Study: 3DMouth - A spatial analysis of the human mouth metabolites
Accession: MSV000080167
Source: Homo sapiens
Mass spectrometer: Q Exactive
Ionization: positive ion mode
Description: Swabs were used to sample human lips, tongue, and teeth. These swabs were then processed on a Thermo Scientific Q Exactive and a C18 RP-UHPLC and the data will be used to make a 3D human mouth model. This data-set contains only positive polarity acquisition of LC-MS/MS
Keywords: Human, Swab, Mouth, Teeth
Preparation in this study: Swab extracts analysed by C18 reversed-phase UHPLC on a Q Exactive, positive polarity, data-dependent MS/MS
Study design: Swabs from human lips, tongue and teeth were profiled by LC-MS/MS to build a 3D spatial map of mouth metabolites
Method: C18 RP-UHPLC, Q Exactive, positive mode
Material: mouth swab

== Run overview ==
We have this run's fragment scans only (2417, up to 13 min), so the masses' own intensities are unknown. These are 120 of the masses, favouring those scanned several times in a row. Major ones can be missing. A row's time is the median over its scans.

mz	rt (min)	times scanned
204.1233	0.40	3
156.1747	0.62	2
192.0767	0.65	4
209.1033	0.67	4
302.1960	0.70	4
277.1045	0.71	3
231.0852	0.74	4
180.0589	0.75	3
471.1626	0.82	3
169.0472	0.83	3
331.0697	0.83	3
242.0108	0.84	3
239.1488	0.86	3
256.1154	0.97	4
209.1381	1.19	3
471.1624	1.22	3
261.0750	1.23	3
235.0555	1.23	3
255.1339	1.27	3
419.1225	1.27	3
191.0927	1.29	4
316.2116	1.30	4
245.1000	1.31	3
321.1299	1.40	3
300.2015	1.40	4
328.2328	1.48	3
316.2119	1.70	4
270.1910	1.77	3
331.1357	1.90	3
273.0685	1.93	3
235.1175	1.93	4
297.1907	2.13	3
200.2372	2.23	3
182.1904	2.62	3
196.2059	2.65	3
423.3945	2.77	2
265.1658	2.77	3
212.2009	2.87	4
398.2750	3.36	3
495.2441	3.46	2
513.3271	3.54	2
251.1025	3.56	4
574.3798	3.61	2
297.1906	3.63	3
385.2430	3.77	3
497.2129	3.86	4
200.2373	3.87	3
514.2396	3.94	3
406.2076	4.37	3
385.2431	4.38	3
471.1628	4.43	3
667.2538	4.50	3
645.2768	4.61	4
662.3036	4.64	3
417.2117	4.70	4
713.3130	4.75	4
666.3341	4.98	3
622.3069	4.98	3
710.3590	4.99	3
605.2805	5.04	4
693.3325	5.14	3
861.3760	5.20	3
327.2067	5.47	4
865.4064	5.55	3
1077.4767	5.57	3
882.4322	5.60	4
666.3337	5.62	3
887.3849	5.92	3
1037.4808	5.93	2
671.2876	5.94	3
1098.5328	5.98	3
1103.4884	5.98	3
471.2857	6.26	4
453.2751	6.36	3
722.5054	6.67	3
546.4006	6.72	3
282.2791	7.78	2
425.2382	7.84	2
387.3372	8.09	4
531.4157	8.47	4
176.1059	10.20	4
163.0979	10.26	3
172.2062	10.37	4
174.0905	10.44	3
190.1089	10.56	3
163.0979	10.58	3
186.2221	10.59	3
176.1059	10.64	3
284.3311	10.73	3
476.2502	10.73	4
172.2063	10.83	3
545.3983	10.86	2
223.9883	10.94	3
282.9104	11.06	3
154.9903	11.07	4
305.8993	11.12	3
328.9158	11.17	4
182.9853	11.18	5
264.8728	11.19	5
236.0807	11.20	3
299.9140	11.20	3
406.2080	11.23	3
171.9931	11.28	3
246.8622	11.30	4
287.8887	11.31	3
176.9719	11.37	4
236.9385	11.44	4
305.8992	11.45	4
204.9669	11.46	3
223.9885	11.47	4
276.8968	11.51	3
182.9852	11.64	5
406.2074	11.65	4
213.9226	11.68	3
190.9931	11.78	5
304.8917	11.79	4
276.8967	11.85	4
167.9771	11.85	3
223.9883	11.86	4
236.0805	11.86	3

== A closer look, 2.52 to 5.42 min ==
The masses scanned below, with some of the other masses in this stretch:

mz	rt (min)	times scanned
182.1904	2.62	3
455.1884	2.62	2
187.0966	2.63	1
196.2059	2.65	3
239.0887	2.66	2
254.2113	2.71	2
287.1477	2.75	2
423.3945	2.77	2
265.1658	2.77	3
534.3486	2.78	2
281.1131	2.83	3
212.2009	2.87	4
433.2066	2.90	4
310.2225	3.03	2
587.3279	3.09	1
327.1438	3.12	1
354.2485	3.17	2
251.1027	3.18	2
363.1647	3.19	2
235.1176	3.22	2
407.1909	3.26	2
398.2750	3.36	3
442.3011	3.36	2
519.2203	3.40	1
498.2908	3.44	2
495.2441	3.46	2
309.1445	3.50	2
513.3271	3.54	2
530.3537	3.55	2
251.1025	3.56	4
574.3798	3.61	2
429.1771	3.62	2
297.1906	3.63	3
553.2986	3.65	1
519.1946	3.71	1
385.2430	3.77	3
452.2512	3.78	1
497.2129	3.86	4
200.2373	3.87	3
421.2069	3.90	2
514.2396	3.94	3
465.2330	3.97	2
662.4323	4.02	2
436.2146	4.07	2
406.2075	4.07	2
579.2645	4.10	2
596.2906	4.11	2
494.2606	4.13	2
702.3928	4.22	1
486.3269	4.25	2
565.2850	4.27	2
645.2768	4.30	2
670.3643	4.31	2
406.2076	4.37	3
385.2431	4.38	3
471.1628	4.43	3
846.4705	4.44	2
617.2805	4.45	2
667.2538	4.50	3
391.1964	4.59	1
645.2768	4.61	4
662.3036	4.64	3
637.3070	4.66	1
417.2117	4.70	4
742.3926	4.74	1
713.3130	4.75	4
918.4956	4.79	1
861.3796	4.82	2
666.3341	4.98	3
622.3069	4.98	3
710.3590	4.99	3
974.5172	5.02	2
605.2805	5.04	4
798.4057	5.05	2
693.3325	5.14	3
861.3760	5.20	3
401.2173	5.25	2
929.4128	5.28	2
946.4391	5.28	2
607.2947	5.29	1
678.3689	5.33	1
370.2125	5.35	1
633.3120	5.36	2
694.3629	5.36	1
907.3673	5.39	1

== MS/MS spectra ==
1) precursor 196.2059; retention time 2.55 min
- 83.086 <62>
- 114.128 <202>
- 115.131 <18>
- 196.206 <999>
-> [M+H]+ of C13H25N, probably N,N-Dicyclohexylmethylamine, CN(C1CCCCC1)C1CCCCC1. Estimated probability 0.88. Class: Organonitrogen compounds.
Peak assignments: 83.086: C6H11+ (piece *C1CCCCC1) | 114.128: C7H16N+ (piece *N(C)C1CCCCC1) | 196.206: C13H26N+ (precursor)
Possible structures for C13H25N [M+H]+ (probability): N,N-Dicyclohexylmethylamine, CN(C1CCCCC1)C1CCCCC1, p=88% | N-hept-6-enylcyclohexanamine, C=CCCCCCNC1CCCCC1, p=5% | other, p=7%

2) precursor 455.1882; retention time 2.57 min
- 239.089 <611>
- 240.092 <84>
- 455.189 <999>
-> Tentative composition C20H32NaO10+. Another ion of the same compound would help confirm this. Estimated probability 0.71.
Peak assignments: 239.089: C10H16NaO5+ | 455.189: C20H32NaO10+ (precursor)

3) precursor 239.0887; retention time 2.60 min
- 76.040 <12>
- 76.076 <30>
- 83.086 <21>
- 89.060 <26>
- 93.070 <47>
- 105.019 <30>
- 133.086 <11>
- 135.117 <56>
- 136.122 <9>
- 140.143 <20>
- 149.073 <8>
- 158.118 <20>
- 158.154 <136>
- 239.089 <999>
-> Ion formula C10H16NaO5+; adduct and structure open. Another ion of the same compound would help confirm this.

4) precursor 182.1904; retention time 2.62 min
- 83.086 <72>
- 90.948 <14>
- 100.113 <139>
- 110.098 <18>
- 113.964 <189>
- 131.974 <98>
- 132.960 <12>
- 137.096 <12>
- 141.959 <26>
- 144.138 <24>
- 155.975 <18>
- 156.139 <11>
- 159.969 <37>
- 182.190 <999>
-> Ion formula C12H24N+; adduct and structure open.

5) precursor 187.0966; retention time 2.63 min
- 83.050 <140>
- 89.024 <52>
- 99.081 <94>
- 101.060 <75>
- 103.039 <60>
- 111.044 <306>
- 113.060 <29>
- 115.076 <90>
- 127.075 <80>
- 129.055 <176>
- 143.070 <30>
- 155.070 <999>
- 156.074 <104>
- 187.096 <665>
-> Ion C9H15O4+, likely [M+H]+ of C9H14O4; structure open. Estimated probability 0.75.
Peak assignments: 83.050: C5H7O+ | 89.024: C3H5O3+ | 99.081: C6H11O+ | 101.060: C5H9O2+ | 103.039: C4H7O3+ | 111.044: C6H7O2+ | 115.076: C6H11O2+ | 127.075: C7H11O2+ | 129.055: C6H9O3+ | 187.096: C9H15O4+ (precursor)

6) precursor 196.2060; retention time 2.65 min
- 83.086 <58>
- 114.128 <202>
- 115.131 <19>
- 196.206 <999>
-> [M+H]+ of C13H25N, probably N,N-Dicyclohexylmethylamine, CN(C1CCCCC1)C1CCCCC1. Estimated probability 0.88. Class: Organonitrogen compounds.
Peak assignments: 83.086: C6H11+ (piece *C1CCCCC1) | 114.128: C7H16N+ (piece *N(C)C1CCCCC1) | 196.206: C13H26N+ (precursor)
Possible structures for C13H25N [M+H]+ (probability): N,N-Dicyclohexylmethylamine, CN(C1CCCCC1)C1CCCCC1, p=88% | N-hept-6-enylcyclohexanamine, C=CCCCCCNC1CCCCC1, p=5% | other, p=7%

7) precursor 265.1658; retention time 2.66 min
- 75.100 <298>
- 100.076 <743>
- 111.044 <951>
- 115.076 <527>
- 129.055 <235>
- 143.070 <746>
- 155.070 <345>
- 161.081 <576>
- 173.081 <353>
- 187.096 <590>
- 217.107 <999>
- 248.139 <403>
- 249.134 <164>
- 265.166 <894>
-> Tentative composition C13H21N4O2+. A better scan would help confirm this. Estimated probability 0.74.
Peak assignments: 100.076: C5H10NO+ | 111.044: C6H7O2+ | 115.076: C6H11O2+ | 248.139: C13H18N3O2+ | 265.166: C13H21N4O2+ (precursor)

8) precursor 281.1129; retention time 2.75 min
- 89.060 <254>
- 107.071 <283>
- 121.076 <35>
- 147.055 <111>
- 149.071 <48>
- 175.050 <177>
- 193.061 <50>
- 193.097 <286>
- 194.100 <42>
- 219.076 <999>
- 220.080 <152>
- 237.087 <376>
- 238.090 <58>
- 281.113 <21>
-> Candidate ion formulas, none certain: C13H17N2O5+ 0.56. If right, neutral C13H16N2O5, [M+H]+. Assuming C13H17N2O5+: fragments: 237.087 C11H13N2O4+, 219.076 C11H11N2O3+, 193.097 C10H13N2O2+, 193.061 C9H9N2O3+, 175.050 C9H7N2O2+, 149.071 C8H9N2O+, 147.055 C8H7N2O+, 107.071 C4H11O3+, 89.060 C4H9O2+. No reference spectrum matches.

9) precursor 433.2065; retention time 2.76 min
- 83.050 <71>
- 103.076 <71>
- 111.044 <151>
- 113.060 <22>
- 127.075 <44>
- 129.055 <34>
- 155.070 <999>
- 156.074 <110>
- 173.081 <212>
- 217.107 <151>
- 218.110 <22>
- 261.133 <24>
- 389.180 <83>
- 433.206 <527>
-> Ion C18H34NaO10+, likely [M+Na]+ of C18H34O10; structure open. Another ion of the same compound would help confirm this. Estimated probability 0.81.
Peak assignments: 83.050: C5H7O+ | 103.076: C5H11O2+ | 111.044: C6H7O2+ | 127.075: C7H11O2+ | 217.107: C10H17O5+ | 433.206: C18H34NaO10+ (precursor)

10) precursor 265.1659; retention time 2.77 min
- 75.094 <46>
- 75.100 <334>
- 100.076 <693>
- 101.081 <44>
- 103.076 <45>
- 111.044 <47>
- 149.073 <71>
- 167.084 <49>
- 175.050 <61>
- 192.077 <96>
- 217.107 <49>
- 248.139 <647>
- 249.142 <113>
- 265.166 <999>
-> Tentative composition C13H21N4O2+. A better scan would help confirm this. Estimated probability 0.74.
Peak assignments: 100.076: C5H10NO+ | 103.076: C5H11O2+ | 111.044: C6H7O2+ | 192.077: C9H10N3O2+ | 248.139: C13H18N3O2+ | 265.166: C13H21N4O2+ (precursor)

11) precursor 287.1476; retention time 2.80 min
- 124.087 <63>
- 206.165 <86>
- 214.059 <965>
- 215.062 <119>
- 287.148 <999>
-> Tentative composition C13H20N4NaO2+. Another ion of the same compound would help confirm this. Estimated probability 0.72.
Peak assignments: 124.087: C6H10N3+ | 206.165: C12H20N3+ | 214.059: C9H9N3NaO2+ | 287.148: C13H20N4NaO2+ (precursor)

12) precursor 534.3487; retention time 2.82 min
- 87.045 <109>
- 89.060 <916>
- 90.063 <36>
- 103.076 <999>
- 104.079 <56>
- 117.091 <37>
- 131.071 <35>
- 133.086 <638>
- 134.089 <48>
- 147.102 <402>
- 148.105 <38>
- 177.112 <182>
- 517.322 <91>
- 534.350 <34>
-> [M+NH4]+ of C23H48O12, probably COCCOCCOCCOCCOCCOCCOCCOCCOCCOCCOCCO. Estimated probability 0.77. Class: Organooxygen compounds.
Peak assignments: 87.045: C4H7O2+ | 89.060: C4H9O2+ | 103.076: C5H11O2+ (piece *CCOCCOC) | 147.102: C7H15O3+ (piece *CCOCCOCCOC) | 177.112: C8H17O4+ | 517.322: C23H49O12+ | 534.350: C23H52NO12+ (precursor)
Possible structures for C23H48O12 [M+NH4]+ (probability): COCCOCCOCCOCCOCCOCCOCCOCCOCCOCCOCCO, p=77% | other, p=23%

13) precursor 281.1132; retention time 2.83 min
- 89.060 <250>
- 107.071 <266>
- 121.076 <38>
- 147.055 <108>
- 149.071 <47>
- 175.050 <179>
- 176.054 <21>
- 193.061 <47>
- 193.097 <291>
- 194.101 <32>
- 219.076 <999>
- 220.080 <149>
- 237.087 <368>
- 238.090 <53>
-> Candidate ion formulas, none certain: C13H17N2O5+ 0.86. If right, neutral C13H16N2O5, [M+H]+. Assuming C13H17N2O5+: assigned product ions: 237.087 C11H13N2O4+, 219.076 C11H11N2O3+, 193.097 C10H13N2O2+, 193.061 C9H9N2O3+, 175.050 C9H7N2O2+, 149.071 C8H9N2O+, 147.055 C8H7N2O+, 107.071 C4H11O3+, 89.060 C4H9O2+. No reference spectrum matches.

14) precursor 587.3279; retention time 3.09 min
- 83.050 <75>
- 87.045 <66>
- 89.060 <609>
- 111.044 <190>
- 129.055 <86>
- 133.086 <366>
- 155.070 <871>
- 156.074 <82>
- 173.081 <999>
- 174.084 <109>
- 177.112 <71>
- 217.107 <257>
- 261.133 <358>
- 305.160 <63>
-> Ion formula C26H51O14+; adduct and structure open. Estimated probability 0.99.
Peak assignments: 83.050: C5H7O+ | 87.045: C4H7O2+ | 89.060: C4H9O2+ | 111.044: C6H7O2+ | 129.055: C6H9O3+ | 177.112: C8H17O4+ | 217.107: C10H17O5+ | 261.133: C12H21O6+ | 305.160: C14H25O7+

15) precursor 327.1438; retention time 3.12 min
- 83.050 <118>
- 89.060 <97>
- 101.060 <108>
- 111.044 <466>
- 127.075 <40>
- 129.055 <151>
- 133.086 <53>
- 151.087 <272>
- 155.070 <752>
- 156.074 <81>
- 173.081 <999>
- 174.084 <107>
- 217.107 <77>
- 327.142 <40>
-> Ion formula C16H23O7+; adduct and structure open. Another ion of the same compound would help confirm this. Estimated probability 0.91.
Peak assignments: 83.050: C5H7O+ | 89.060: C4H9O2+ | 101.060: C5H9O2+ | 111.044: C6H7O2+ | 127.075: C7H11O2+ | 129.055: C6H9O3+ | 217.107: C10H17O5+ | 327.142: C16H23O7+ (precursor)

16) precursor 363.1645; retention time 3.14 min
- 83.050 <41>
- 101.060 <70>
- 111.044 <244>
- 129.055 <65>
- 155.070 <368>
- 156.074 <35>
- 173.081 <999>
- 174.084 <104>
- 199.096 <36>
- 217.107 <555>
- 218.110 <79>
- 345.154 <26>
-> [M+H]+ of C16H26O9; best candidate, uncertain: O=C(O)CCCCC(=O)OCCOCCOC(=O)CCCCC(=O)O. Estimated probability 0.57. Class: Carboxylic acids and derivatives.
Peak assignments: 83.050: C5H7O+ | 101.060: C5H9O2+ | 111.044: C6H7O2+ | 129.055: C6H9O3+ | 217.107: C10H17O5+
Possible structures for C16H26O9 [M+H]+ (probability): O=C(O)CCCCC(=O)OCCOCCOC(=O)CCCCC(=O)O, p=57% | other, p=43%

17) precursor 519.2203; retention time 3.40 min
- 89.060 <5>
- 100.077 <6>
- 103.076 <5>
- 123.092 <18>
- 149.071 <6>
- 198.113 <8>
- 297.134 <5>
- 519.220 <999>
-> Ion formula C22H40KO11+; adduct and structure open. Another ion of the same compound would help confirm this.

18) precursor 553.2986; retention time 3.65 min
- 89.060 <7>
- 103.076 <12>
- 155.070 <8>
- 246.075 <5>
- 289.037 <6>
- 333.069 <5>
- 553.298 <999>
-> Ion C24H50KO11+, likely [M+K]+ of C24H50O11; structure open. Estimated probability 0.92. Class: Organooxygen compounds. Another ion of the same compound would help confirm this.
Peak assignments: 89.060: C4H9O2+ | 103.076: C5H11O2+ | 246.075: C10H14O7+• | 553.298: C24H50KO11+ (precursor)

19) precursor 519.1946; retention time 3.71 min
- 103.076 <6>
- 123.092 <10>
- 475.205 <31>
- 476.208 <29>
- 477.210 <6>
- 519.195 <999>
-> Mass differences fit CO2 to 475.205. By mass alone: 123.092 C7H11N2+. No confident formula. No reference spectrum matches.

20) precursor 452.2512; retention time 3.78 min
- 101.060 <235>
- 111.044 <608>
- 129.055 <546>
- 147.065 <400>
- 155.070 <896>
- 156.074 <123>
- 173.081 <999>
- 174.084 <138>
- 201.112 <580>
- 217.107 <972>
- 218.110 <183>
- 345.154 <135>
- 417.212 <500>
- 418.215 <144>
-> Ion C20H38NO10+, likely [M+NH4]+ of C20H34O10; structure open. Estimated probability 0.97. Class: Carboxylic acids and derivatives.
Peak assignments: 101.060: C5H9O2+ | 111.044: C6H7O2+ | 129.055: C6H9O3+ | 147.065: C6H11O4+ | 201.112: C10H17O4+ | 217.107: C10H17O5+ | 417.212: C20H33O9+

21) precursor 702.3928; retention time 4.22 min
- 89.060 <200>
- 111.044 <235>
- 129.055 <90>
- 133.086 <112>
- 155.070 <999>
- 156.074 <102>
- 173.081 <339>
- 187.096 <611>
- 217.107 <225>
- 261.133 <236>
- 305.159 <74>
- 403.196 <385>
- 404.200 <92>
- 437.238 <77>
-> Ion C31H60NO16+, likely [M+NH4]+ of C31H56O16; structure open. Estimated probability 0.97. Class: Carboxylic acids and derivatives.
Peak assignments: 89.060: C4H9O2+ | 111.044: C6H7O2+ | 129.055: C6H9O3+ | 187.096: C9H15O4+ | 217.107: C10H17O5+ | 261.133: C12H21O6+ | 305.159: C14H25O7+ | 437.238: C20H37O10+

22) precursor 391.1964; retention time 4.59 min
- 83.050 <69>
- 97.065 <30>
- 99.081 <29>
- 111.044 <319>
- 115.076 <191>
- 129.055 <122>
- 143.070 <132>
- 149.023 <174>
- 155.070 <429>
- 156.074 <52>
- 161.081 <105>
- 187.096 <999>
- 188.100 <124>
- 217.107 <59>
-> Ion C18H31O9+, likely [M+H]+ of C18H30O9; structure open. Estimated probability 0.99. Class: Carboxylic acids and derivatives.
Peak assignments: 83.050: C5H7O+ | 111.044: C6H7O2+ | 115.076: C6H11O2+ | 129.055: C6H9O3+ | 143.070: C7H11O3+ | 149.023: C8H5O3+ | 161.081: C7H13O4+ | 187.096: C9H15O4+ | 217.107: C10H17O5+
Possible structures for C18H30O9 [M+H]+ (probability): COC(=O)CCCCC(=O)OCCOCCOC(=O)CCCCC(=O)OC (in silico), p=16% | CCCC(C(=O)OC)C(=O)OCCOCCOC(=O)C(CCC)C(=O)OC, p=8% | COC(=O)C(C(=O)OCCOCCOC(=O)C(C(=O)OC)C(C)C)C(C)C, p=5% | CCC(C)(C(=O)OC)C(=O)OCCOCCOC(=O)C(C)(CC)C(=O)OC, p=4% | other, p=67%

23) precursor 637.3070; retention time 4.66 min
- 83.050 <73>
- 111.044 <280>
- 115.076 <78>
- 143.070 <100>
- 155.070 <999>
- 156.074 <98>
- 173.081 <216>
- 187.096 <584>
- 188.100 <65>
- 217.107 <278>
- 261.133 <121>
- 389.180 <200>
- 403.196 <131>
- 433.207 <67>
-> Ion C29H49O15+, likely [M+H]+ of C29H48O15; structure open. Estimated probability 0.78.
Peak assignments: 83.050: C5H7O+ | 111.044: C6H7O2+ | 115.076: C6H11O2+ | 143.070: C7H11O3+ | 187.096: C9H15O4+ | 217.107: C10H17O5+ | 261.133: C12H21O6+ | 389.180: C18H29O9+ | 403.196: C19H31O9+ | 433.207: C20H33O10+
Possible structures for C29H48O15 [M+H]+ (probability): COC(=O)CCCCC(=O)OCCOCCOC(=O)CCCCC(=O)OCCOCCOC(=O)CCCCC(=O)OCCO (in silico), p=13% | other, p=87%

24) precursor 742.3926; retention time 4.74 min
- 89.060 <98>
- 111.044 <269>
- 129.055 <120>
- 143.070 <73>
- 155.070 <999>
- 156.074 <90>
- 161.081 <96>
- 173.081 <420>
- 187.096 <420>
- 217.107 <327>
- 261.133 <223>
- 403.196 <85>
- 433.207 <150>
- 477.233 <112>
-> By mass alone: 89.060 C4H9O2+. No confident formula. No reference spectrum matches.

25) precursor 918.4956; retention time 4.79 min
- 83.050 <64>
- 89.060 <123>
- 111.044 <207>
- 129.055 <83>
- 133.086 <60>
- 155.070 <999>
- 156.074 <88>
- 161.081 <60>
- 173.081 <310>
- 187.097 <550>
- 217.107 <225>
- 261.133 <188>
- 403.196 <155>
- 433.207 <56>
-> By mass alone: 89.060 C4H9O2+, 83.050 C5H7O+. No confident formula. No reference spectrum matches.

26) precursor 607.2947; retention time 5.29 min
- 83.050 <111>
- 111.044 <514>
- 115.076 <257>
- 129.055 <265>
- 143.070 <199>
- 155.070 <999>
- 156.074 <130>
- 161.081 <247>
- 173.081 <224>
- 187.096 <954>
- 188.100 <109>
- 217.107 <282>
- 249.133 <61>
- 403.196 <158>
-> Ion C28H47O14+, likely [M+H]+ of C28H46O14; structure open. Estimated probability 0.94. Class: Carboxylic acids and derivatives.
Peak assignments: 83.050: C5H7O+ | 111.044: C6H7O2+ | 115.076: C6H11O2+ | 129.055: C6H9O3+ | 143.070: C7H11O3+ | 161.081: C7H13O4+ | 187.096: C9H15O4+ | 217.107: C10H17O5+ | 249.133: C11H21O6+ | 403.196: C19H31O9+
Possible structures for C28H46O14 [M+H]+ (probability): COC(=O)CCCCC(=O)OCCOCCOC(=O)CCCCC(=O)OCCOCCOC(=O)CCCCC(=O)OC (in silico), p=12% | other, p=88%

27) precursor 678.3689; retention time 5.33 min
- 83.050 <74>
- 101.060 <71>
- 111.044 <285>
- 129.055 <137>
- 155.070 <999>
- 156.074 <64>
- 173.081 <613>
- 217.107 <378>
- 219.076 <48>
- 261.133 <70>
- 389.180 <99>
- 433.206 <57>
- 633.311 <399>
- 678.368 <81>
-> Mass differences fit C2H7N to 633.311. Candidate ion formulas, none certain: C32H56NO14+ 0.55. Assuming C32H56NO14+: peaks explained: 633.311 C30H49O14+, 433.206 C20H33O10+, 389.180 C18H29O9+, 261.133 C12H21O6+, 217.107 C10H17O5+, 129.055 C6H9O3+, 111.044 C6H7O2+, 101.060 C5H9O2+, 83.050 C5H7O+. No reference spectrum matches.

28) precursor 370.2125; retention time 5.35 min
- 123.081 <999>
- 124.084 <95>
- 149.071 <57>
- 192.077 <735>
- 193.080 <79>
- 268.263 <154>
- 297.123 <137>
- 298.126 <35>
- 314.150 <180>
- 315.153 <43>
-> Ion C21H28N3O3+, likely [M+H]+ of C21H27N3O3; structure open. Estimated probability 0.87.
Peak assignments: 123.081: C8H11O+ | 149.071: C8H9N2O+ | 192.077: C9H10N3O2+ | 297.123: C17H17N2O3+ | 314.150: C17H20N3O3+

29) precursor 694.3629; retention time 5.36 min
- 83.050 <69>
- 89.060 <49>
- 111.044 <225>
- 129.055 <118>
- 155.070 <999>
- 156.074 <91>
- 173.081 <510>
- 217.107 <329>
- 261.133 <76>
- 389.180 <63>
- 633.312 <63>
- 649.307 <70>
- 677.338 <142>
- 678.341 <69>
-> Tentative composition C32H56NO15+. Estimated probability 0.53.
Peak assignments: 83.050: C5H7O+ | 89.060: C4H9O2+ | 111.044: C6H7O2+ | 129.055: C6H9O3+ | 217.107: C10H17O5+ | 261.133: C12H21O6+ | 389.180: C18H29O9+ | 633.312: C30H49O14+ | 649.307: C30H49O15+ | 677.338: C32H53O15+

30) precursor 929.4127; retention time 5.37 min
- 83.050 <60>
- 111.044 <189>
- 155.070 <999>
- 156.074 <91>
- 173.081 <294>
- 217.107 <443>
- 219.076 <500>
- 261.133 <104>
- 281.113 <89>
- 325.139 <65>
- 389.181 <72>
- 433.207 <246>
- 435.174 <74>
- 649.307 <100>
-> By mass alone: 83.050 C5H7O+. No confident formula. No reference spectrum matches.

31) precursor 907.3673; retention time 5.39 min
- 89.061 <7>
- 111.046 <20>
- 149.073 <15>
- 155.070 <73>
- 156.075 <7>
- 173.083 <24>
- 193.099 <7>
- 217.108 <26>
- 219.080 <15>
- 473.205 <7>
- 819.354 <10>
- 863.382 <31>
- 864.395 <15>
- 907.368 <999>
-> Mass differences fit CO2 to 863.382. By mass alone: 89.061 C4H9O2+. No confident formula. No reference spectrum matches.

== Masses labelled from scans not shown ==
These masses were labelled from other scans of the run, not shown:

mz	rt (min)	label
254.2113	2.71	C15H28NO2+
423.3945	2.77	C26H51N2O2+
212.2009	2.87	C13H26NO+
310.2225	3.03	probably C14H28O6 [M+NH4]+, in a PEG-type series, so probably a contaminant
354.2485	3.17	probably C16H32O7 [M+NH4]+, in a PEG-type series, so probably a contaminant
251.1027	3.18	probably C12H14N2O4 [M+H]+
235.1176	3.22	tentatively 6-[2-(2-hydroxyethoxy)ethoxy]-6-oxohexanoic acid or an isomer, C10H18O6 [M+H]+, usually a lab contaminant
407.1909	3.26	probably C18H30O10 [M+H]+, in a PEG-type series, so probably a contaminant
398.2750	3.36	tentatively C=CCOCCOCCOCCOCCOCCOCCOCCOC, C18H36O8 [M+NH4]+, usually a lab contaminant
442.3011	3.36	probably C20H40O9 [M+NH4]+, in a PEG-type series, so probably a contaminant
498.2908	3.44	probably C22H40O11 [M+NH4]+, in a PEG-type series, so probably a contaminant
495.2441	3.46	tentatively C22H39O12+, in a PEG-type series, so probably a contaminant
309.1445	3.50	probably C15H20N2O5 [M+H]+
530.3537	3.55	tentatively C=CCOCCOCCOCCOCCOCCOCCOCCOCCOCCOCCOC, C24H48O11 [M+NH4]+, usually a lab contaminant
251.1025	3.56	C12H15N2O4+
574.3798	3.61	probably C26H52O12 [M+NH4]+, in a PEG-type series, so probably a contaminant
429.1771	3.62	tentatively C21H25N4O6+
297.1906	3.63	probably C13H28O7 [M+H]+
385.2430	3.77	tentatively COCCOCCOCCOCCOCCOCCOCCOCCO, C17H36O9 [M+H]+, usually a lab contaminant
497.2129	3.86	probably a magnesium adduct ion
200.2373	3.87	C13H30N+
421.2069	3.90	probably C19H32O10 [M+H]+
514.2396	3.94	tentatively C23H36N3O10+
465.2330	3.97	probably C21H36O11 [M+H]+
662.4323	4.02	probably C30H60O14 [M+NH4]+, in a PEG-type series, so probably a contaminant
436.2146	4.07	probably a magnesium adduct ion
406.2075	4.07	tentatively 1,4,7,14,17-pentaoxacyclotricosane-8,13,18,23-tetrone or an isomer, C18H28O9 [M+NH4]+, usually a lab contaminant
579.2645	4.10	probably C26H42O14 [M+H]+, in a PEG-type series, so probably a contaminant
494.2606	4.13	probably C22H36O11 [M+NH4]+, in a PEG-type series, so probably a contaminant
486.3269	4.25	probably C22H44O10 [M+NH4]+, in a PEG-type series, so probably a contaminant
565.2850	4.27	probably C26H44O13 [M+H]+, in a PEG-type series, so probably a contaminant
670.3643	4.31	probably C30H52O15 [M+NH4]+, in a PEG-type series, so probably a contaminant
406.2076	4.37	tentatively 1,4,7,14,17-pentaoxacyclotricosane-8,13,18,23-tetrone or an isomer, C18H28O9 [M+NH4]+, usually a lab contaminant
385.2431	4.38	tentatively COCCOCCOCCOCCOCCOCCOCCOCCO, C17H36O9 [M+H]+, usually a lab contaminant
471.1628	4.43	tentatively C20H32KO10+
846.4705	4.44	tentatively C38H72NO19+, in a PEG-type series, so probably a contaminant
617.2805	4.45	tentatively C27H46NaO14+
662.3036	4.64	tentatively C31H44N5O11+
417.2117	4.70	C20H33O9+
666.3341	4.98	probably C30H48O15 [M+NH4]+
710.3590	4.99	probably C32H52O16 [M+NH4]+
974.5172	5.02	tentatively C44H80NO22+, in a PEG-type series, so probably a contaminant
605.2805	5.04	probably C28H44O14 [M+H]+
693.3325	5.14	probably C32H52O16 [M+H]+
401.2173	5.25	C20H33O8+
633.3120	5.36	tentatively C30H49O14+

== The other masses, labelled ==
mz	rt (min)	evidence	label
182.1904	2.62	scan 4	probably C12H24N+
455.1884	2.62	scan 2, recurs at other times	tentatively C20H32NaO10+ (perhaps background, or a peak's tail)
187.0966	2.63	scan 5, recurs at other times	probably C9H14O4 [M+H]+ (perhaps background, or a peak's tail)
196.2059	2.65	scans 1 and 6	likely N,N-Dicyclohexylmethylamine, C13H25N [M+H]+, usually a lab contaminant
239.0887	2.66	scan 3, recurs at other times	probably C10H16NaO5+ (perhaps background, or a peak's tail)
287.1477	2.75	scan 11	tentatively C13H20N4NaO2+
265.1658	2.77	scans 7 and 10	tentatively C13H21N4O2+
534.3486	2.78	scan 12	likely COCCOCCOCCOCCOCCOCCOCCOCCOCCOCCOCCO, C23H48O12 [M+NH4]+, usually a lab contaminant
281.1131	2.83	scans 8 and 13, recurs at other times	no label (perhaps background, or a peak's tail)
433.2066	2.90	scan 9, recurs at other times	probably C18H34O10 [M+Na]+ (perhaps background, or a peak's tail)
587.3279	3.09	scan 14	C26H51O14+, in a PEG-type series, so probably a contaminant
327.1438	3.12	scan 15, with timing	probably [M+H-2H2O]+ of the molecule that gives 363.1647 (tentatively O=C(O)CCCCC(=O)OCCOCCOC(=O)CCCCC(=O)O), usually a lab contaminant
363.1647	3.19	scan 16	tentatively O=C(O)CCCCC(=O)OCCOCCOC(=O)CCCCC(=O)O, C16H26O9 [M+H]+, usually a lab contaminant
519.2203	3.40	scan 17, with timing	probably [M+K]+ of the molecule that gives 498.2908 (C22H40O11), in a PEG-type series, so probably a contaminant
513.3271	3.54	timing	probably [M+H]+ of the molecule that gives 530.3537 (tentatively C=CCOCCOCCOCCOCCOCCOCCOCCOCCOCCOCCOC), usually a lab contaminant
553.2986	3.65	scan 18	probably C24H50O11 [M+K]+
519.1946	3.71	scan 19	no label
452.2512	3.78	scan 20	probably C20H34O10 [M+NH4]+
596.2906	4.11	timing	probably [M+NH4]+ of the molecule that gives 579.2645 (C26H42O14), in a PEG-type series, so probably a contaminant
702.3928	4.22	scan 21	probably C31H56O16 [M+NH4]+
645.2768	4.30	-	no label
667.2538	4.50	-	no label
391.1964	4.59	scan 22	probably C18H30O9 [M+H]+
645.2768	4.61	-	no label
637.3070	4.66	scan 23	probably C29H48O15 [M+H]+
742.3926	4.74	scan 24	no label
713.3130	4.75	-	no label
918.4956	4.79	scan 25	no label
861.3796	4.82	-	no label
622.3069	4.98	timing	probably [M+NH4]+ of the molecule that gives 605.2805 (C28H44O14)
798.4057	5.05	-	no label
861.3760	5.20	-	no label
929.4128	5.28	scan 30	no label
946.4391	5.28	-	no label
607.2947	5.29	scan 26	probably C28H46O14 [M+H]+
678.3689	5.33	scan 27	no label
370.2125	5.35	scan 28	probably C21H27N3O3 [M+H]+
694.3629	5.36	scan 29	tentatively C32H56NO15+
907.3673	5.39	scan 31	no label

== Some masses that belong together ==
- At 3.19 min, 2 masses probably come from one molecule, tentatively O=C(O)CCCCC(=O)OCCOCCOC(=O)CCCCC(=O)O (C16H26O9), usually a lab contaminant: 363.1647 [M+H]+ and 327.1438 [M+H-2H2O]+.
- At 3.44 min, 2 masses probably come from one molecule, C22H40O11, in a PEG-type series, so probably a contaminant: 498.2908 [M+NH4]+ and 519.2203 [M+K]+.
- At 3.55 min, 2 masses probably come from one molecule, tentatively C=CCOCCOCCOCCOCCOCCOCCOCCOCCOCCOCCOC (C24H48O11), usually a lab contaminant: 530.3537 [M+NH4]+ and 513.3271 [M+H]+.
- At 4.10 min, 2 masses probably come from one molecule, C26H42O14, in a PEG-type series, so probably a contaminant: 579.2645 [M+H]+ and 596.2906 [M+NH4]+.
- At 5.04 min, 2 masses probably come from one molecule, C28H44O14: 605.2805 [M+H]+ and 622.3069 [M+NH4]+.